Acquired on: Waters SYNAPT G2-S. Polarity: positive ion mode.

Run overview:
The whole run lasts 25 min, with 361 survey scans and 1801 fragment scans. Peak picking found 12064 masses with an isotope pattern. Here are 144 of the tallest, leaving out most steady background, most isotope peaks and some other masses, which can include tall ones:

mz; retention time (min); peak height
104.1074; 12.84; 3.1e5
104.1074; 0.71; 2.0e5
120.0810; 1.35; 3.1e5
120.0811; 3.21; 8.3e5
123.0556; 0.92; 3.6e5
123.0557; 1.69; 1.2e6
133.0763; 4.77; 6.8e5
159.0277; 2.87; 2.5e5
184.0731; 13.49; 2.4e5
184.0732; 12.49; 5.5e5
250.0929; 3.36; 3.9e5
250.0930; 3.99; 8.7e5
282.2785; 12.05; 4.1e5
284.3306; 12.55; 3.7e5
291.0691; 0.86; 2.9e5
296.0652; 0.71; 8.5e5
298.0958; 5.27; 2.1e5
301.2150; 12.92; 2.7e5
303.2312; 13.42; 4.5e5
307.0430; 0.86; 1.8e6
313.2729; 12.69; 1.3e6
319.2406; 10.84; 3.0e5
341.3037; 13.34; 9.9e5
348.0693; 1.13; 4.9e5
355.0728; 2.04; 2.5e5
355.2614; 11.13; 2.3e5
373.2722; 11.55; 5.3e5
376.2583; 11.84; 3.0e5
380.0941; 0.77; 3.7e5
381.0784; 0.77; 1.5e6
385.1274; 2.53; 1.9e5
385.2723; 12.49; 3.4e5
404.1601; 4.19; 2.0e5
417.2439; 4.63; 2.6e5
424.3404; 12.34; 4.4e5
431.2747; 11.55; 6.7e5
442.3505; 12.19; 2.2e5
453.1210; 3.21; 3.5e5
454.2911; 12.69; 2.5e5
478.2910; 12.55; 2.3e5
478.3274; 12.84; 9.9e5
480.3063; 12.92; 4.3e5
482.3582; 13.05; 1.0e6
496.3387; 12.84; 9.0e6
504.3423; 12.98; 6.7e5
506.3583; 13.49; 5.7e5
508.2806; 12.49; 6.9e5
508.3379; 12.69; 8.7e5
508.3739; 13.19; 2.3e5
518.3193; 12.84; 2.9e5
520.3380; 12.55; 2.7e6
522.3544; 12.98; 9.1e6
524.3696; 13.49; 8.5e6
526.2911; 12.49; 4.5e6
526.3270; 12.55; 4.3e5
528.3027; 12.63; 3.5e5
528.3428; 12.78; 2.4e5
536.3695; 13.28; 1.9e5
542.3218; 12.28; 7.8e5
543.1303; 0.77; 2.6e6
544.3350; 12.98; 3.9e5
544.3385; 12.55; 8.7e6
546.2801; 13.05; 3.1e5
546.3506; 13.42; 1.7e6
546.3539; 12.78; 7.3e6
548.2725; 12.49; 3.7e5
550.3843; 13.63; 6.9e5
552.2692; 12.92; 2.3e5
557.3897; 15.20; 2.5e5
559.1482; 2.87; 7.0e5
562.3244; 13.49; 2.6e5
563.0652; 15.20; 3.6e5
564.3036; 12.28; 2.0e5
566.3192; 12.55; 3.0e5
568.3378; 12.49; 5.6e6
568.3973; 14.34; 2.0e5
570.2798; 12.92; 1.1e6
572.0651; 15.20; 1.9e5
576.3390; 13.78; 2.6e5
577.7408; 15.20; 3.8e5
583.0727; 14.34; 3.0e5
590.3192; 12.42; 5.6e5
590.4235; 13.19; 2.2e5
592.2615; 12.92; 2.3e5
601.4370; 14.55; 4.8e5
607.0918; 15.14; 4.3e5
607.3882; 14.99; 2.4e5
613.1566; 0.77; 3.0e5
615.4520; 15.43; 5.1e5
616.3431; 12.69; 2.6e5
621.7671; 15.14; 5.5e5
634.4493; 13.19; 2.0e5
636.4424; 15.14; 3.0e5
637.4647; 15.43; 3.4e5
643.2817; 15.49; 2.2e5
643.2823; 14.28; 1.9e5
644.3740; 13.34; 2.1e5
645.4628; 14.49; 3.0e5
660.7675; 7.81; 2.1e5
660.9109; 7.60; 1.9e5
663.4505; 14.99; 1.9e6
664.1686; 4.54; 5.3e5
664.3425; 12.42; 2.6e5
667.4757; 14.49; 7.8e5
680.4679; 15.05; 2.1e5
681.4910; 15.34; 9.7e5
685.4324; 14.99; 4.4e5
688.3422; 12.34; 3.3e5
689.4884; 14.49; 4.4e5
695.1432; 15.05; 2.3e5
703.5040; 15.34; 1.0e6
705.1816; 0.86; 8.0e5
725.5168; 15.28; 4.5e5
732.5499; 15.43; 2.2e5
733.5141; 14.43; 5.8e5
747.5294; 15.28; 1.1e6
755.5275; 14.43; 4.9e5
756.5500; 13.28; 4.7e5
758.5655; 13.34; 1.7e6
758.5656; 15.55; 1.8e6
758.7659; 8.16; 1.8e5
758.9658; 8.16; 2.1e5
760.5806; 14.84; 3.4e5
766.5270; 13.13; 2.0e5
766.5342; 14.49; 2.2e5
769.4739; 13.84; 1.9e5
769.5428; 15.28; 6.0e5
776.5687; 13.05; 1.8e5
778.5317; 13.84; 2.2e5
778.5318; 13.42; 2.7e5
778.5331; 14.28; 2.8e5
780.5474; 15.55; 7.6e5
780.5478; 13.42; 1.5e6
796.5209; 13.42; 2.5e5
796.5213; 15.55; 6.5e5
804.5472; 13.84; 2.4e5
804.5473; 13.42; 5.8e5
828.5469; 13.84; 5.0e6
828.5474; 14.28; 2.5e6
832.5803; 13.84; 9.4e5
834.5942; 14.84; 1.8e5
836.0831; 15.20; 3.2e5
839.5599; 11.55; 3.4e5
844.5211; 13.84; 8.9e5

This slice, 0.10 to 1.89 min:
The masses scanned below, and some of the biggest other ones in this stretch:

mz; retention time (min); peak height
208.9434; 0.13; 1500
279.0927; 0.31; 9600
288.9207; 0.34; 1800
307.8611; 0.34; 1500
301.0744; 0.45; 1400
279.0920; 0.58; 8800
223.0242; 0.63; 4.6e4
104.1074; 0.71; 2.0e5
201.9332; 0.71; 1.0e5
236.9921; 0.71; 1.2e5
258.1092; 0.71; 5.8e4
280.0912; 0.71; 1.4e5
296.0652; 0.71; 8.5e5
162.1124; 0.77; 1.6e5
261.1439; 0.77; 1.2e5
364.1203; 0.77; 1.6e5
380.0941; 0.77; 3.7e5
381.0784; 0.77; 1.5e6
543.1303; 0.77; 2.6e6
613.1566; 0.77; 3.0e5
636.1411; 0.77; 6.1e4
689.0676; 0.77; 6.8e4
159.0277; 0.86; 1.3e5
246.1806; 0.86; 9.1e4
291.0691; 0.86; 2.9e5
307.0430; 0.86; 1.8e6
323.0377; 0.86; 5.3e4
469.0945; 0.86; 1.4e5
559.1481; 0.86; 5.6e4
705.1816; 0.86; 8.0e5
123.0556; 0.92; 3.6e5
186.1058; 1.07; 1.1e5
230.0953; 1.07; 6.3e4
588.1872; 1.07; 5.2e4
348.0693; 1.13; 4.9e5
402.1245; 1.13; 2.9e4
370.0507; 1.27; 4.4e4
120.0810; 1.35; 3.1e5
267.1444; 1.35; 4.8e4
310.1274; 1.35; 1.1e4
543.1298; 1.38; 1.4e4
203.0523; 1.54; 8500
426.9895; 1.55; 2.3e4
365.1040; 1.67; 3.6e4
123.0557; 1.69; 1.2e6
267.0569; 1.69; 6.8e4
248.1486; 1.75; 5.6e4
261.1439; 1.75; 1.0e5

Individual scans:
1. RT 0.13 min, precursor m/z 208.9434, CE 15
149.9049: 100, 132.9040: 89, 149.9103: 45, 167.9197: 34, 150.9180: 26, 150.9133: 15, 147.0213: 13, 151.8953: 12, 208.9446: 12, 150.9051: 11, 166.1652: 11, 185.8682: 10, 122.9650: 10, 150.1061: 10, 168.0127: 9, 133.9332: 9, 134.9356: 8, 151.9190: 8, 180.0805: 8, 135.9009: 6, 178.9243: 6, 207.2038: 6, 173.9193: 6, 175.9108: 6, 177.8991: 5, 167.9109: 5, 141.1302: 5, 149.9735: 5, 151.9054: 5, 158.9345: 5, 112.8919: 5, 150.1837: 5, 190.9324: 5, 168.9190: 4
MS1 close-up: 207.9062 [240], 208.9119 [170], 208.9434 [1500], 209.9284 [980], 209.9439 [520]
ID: Reads as inorganic or metal-containing ion. This scan alone may not settle the call.

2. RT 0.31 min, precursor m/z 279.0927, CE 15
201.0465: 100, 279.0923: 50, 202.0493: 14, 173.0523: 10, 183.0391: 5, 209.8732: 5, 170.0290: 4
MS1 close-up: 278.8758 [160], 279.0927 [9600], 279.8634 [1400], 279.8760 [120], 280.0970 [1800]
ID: [M+H]+ of C18H15OP; best candidate, uncertain: Triphenylphosphine oxide, O=P(c1ccccc1)(c1ccccc1)c1ccccc1. Likely class: Benzene and substituted derivatives. This scan alone may not settle the call.
Ranked candidates for C18H15OP [M+H]+:
Triphenylphosphine oxide, O=P(c1ccccc1)(c1ccccc1)c1ccccc1, p=0.52
none of these, p=0.48
Peaks:
279.0923 C18H16OP+ precursor
201.0465 C12H10OP+ (C6H6 lost)

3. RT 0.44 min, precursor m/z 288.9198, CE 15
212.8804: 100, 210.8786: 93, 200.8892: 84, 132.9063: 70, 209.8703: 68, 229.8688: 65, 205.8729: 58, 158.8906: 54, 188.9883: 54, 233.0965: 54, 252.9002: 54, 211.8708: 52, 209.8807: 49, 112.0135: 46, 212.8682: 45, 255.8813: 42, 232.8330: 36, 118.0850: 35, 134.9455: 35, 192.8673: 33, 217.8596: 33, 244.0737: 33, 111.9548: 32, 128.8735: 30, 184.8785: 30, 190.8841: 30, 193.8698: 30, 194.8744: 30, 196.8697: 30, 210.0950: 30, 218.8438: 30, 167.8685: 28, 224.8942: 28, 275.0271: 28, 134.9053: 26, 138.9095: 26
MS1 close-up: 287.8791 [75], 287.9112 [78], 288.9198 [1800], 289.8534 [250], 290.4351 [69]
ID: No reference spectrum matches. No confident formula. Precursor loses 2 H2O to 252.9002.

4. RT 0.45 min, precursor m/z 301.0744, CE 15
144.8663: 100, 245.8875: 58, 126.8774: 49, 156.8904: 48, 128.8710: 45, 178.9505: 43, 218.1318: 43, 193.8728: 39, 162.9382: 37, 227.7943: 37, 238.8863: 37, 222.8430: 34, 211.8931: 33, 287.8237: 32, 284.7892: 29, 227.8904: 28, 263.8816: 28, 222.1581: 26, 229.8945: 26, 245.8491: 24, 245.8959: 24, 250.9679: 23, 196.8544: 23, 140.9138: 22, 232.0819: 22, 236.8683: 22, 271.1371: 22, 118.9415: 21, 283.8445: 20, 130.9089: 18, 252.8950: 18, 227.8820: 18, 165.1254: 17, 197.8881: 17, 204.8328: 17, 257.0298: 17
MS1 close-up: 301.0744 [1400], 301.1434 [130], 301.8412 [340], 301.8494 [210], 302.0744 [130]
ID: Tentative composition C18H15NaOP+. Another ion of the same compound would help confirm this. Much of the strong signal is not assigned to this ion.

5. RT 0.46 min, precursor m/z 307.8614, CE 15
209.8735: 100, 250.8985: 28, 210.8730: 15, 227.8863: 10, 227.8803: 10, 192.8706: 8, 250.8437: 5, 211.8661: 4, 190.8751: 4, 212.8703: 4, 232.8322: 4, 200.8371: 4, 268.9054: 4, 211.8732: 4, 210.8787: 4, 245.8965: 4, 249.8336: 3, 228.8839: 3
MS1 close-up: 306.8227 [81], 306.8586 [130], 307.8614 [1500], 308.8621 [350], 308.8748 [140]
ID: Reads as inorganic or metal-containing ion.

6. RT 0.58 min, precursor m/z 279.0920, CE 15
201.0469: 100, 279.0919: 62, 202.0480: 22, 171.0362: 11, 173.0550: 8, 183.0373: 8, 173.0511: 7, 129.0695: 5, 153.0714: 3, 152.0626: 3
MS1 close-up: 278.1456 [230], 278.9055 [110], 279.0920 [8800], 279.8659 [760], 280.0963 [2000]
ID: [M+H]+ of C18H15OP; best candidate, uncertain: Triphenylphosphine oxide, O=P(c1ccccc1)(c1ccccc1)c1ccccc1. This scan alone may not settle the call.
Ranked candidates for C18H15OP [M+H]+:
Triphenylphosphine oxide, O=P(c1ccccc1)(c1ccccc1)c1ccccc1, p=0.69
none of these, p=0.31
Peaks:
279.0919 C18H16OP+ precursor
201.0469 C12H10OP+ (C6H6 lost)

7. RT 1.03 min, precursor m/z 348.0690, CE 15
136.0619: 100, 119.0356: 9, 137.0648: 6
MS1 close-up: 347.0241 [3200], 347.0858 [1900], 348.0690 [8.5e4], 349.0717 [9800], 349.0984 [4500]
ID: Likely adenosine 5'-monophosphate, Nc1ncnc2c1ncn2C1OC(COP(=O)(O)O)C(O)C1O or a close isomer (C10H14N5O7P, [M+H]+).
Ranked candidates for C10H14N5O7P [M+H]+:
adenosine 5'-monophosphate, Nc1ncnc2c1ncn2C1OC(COP(=O)(O)O)C(O)C1O, p=0.29
3'-AMP, Nc1ncnc2c1ncn2C1OC(CO)C(OP(=O)(O)O)C1O, p=0.05
2'-Adenylic acid, Nc1ncnc2c1ncn2C1OC(CO)C(O)C1OP(=O)(O)O, p=0.04
none of these, p=0.62
Peaks:
136.0619 C5H6N5+
119.0356 C5H3N4+

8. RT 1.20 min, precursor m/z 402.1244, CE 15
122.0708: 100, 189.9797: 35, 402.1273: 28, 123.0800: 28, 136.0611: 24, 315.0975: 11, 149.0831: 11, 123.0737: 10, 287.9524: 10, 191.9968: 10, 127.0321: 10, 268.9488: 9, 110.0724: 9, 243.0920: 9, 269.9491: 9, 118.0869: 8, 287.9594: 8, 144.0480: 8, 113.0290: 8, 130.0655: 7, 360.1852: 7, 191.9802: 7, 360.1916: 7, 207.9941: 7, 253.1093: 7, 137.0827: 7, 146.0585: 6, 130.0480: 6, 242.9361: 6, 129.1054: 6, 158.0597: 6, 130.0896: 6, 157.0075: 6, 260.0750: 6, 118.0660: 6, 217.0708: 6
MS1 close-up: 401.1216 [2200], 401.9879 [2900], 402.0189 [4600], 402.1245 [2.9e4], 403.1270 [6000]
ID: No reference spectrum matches. No confident formula. By mass alone: 130.0655 C9H8N+, 122.0708 C6H8N3+, 118.0869 C5H12NO2+, 118.0660 C8H8N+.

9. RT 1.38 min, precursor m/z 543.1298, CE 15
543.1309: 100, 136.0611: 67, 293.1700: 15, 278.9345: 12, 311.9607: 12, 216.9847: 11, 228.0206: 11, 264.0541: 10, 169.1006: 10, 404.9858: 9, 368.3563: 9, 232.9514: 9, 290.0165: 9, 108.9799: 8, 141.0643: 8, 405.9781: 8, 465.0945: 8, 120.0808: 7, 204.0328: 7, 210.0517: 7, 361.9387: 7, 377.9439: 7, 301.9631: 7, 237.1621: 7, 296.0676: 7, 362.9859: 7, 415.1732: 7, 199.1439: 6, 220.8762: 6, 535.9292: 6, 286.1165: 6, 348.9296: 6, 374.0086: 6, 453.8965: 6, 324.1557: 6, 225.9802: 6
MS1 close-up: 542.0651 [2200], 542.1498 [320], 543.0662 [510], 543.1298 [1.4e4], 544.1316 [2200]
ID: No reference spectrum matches. No confident formula. By mass alone: 169.1006 C13H13+, 120.0808 C8H10N+.

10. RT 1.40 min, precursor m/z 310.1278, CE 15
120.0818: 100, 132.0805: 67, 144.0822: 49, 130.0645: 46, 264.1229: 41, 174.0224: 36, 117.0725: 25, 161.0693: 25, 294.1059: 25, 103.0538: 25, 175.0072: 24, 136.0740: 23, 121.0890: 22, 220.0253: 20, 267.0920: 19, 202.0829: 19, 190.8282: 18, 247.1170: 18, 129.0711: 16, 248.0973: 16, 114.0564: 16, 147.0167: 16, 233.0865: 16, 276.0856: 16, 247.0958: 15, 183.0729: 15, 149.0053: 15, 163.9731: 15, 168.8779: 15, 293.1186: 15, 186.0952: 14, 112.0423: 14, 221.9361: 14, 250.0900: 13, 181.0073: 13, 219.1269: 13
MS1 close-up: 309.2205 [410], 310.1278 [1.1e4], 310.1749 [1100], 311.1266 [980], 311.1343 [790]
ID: Tentative composition C15H20NO6+.

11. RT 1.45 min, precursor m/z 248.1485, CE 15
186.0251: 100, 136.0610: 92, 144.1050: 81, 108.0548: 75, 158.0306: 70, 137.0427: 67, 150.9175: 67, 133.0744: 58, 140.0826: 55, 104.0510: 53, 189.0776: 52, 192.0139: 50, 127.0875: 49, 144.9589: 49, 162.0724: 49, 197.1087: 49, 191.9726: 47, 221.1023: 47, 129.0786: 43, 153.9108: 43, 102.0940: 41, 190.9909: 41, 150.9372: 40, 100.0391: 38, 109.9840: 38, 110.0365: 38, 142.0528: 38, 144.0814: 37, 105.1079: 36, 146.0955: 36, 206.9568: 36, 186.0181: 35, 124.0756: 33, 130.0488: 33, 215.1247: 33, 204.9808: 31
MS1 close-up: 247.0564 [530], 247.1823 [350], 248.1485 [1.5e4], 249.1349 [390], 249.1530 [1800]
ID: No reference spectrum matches. No confident formula. By mass alone: 144.0814 C10H10N+, 127.0875 C6H11N2O+, 100.0391 C4H6NO2+.

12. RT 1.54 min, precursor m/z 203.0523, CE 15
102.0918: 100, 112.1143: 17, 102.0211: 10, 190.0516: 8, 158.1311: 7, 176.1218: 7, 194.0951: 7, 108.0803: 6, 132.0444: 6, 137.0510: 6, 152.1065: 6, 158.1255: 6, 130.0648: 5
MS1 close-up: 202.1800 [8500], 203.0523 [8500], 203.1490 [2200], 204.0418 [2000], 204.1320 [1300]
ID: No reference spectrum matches. No confident formula. By mass alone: 130.0648 C9H8N+.

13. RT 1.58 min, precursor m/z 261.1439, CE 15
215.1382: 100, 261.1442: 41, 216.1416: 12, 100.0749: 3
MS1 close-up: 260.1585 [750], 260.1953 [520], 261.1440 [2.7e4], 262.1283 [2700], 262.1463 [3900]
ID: Ion C11H21N2O5+, likely [M+H]+ of C11H20N2O5; structure open.
Peaks:
261.1442 C11H21N2O5+ precursor
215.1382 C10H19N2O3+ (CH2O2 lost)

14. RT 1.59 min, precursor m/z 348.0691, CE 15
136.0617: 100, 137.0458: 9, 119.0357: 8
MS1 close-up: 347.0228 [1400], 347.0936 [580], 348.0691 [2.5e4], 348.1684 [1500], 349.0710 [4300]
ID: Likely adenosine 5'-monophosphate, Nc1ncnc2c1ncn2C1OC(COP(=O)(O)O)C(O)C1O or a close isomer (C10H14N5O7P, [M+H]+).
Ranked candidates for C10H14N5O7P [M+H]+:
adenosine 5'-monophosphate, Nc1ncnc2c1ncn2C1OC(COP(=O)(O)O)C(O)C1O, p=0.28
3'-AMP, Nc1ncnc2c1ncn2C1OC(CO)C(OP(=O)(O)O)C1O, p=0.05
2'-Adenylic acid, Nc1ncnc2c1ncn2C1OC(CO)C(O)C1OP(=O)(O)O, p=0.04
none of these, p=0.63
Peaks:
137.0458 C5H5N4O+
136.0617 C5H6N5+
119.0357 C5H3N4+

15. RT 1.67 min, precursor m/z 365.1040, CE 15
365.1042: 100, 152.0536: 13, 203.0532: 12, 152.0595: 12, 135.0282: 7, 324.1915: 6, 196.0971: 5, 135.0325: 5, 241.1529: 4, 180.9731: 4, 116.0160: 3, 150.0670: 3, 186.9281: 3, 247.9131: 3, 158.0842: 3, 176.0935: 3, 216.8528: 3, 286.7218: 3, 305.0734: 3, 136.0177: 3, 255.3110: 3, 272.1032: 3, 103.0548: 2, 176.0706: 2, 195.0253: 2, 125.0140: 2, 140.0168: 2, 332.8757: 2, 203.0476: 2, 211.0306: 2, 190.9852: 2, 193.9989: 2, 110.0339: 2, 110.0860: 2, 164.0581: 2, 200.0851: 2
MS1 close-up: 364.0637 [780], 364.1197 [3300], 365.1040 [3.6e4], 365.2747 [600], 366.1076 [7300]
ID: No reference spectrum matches. No confident formula. Precursor loses C6H10O5 to 203.0532. By mass alone: 103.0548 C8H7+.

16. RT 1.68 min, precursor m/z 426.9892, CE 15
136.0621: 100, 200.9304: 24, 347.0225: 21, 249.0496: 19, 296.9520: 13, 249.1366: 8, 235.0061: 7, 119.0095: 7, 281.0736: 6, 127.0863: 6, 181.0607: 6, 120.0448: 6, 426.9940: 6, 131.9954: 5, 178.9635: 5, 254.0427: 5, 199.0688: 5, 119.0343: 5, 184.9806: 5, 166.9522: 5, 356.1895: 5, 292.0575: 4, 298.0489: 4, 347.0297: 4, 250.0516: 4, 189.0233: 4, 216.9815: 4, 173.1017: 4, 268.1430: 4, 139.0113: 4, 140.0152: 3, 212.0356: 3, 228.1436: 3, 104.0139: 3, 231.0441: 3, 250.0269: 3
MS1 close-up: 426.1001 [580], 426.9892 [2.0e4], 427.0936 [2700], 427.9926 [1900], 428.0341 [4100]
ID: Tentative composition C9H14N2NaO12P2+.

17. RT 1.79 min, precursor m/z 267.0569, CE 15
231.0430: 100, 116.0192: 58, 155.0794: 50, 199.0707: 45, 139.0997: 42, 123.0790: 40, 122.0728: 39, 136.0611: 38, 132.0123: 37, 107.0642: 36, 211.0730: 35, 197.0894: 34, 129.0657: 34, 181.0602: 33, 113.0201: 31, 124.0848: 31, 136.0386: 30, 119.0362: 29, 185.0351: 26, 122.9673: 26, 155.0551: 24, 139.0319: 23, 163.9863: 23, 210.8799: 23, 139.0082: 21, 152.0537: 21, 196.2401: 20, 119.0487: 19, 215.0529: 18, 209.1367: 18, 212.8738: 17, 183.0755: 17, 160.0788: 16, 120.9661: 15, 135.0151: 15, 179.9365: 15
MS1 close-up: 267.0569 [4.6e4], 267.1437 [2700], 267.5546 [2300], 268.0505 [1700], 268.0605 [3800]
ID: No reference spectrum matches. No confident formula. Precursor loses C5H8O4 to 135.0151. By mass alone: 129.0657 C5H9N2O2+.

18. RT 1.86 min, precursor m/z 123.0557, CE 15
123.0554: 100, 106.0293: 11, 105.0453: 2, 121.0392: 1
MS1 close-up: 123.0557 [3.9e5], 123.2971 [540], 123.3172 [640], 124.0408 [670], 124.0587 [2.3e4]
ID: Ion C6H7N2O+, likely [M+H]+ of C6H6N2O; structure open.
Peaks:
123.0554 C6H7N2O+ precursor
106.0293 C6H4NO+ (NH3 lost)
105.0453 C6H5N2+ (H2O lost)

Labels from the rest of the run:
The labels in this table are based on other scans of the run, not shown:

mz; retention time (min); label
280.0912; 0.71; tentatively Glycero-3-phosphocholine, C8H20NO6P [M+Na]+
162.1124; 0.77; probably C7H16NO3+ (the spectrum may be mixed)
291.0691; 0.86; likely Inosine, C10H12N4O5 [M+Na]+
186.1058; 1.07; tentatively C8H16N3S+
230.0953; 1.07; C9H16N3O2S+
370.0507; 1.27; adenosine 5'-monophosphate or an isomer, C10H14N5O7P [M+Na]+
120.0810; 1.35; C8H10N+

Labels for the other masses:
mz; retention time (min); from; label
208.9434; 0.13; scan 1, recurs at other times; probably an inorganic or metal-containing ion (perhaps background, or a peak's tail)
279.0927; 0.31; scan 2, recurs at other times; tentatively Triphenylphosphine oxide, C18H15OP [M+H]+, usually a lab contaminant (perhaps background, or a peak's tail)
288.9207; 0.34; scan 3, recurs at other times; no label (perhaps background, or a peak's tail)
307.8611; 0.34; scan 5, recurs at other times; probably an inorganic or metal-containing ion (perhaps background, or a peak's tail)
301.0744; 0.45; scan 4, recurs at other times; tentatively C18H15NaOP+ (the spectrum may be mixed) (perhaps background, or a peak's tail)
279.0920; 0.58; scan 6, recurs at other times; tentatively Triphenylphosphine oxide, C18H15OP [M+H]+, usually a lab contaminant (perhaps background, or a peak's tail)
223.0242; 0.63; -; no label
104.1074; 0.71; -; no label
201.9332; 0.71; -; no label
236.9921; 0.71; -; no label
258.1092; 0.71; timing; probably [M+H]+ of the molecule that gives 280.0912 (tentatively Glycero-3-phosphocholine)
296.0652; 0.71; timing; probably [M+K]+ of the molecule that gives 280.0912 (tentatively Glycero-3-phosphocholine)
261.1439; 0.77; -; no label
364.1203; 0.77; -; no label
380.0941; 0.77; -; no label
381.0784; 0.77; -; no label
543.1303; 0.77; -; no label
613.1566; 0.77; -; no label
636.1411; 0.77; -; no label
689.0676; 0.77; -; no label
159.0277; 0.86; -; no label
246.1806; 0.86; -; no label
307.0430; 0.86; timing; probably [M+K]+ of the molecule that gives 291.0691 (likely Inosine)
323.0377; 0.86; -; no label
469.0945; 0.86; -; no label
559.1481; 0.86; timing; probably [2M+Na]+ of the molecule that gives 291.0691 (likely Inosine)
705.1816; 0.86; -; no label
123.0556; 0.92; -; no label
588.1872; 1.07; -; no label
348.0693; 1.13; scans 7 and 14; likely adenosine 5'-monophosphate or an isomer, C10H14N5O7P [M+H]+
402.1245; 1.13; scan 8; no label
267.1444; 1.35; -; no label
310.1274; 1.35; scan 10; tentatively C15H20NO6+
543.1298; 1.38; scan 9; no label
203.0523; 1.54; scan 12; no label
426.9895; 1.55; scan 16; tentatively C9H14N2NaO12P2+
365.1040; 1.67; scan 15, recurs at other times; no label (perhaps background, or a peak's tail)
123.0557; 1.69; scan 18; probably C6H6N2O [M+H]+
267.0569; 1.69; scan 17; no label
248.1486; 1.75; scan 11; no label
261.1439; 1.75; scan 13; probably C11H20N2O5 [M+H]+

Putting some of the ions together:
- At 0.71 min, 3 masses probably come from one molecule, tentatively Glycero-3-phosphocholine (C8H20NO6P): 280.0912 [M+Na]+, 258.1092 [M+H]+ and 296.0652 [M+K]+.
- At 0.86 min, 3 masses probably come from one molecule, likely Inosine (C10H12N4O5): 291.0691 [M+Na]+, 307.0430 [M+K]+ and 559.1481 [2M+Na]+.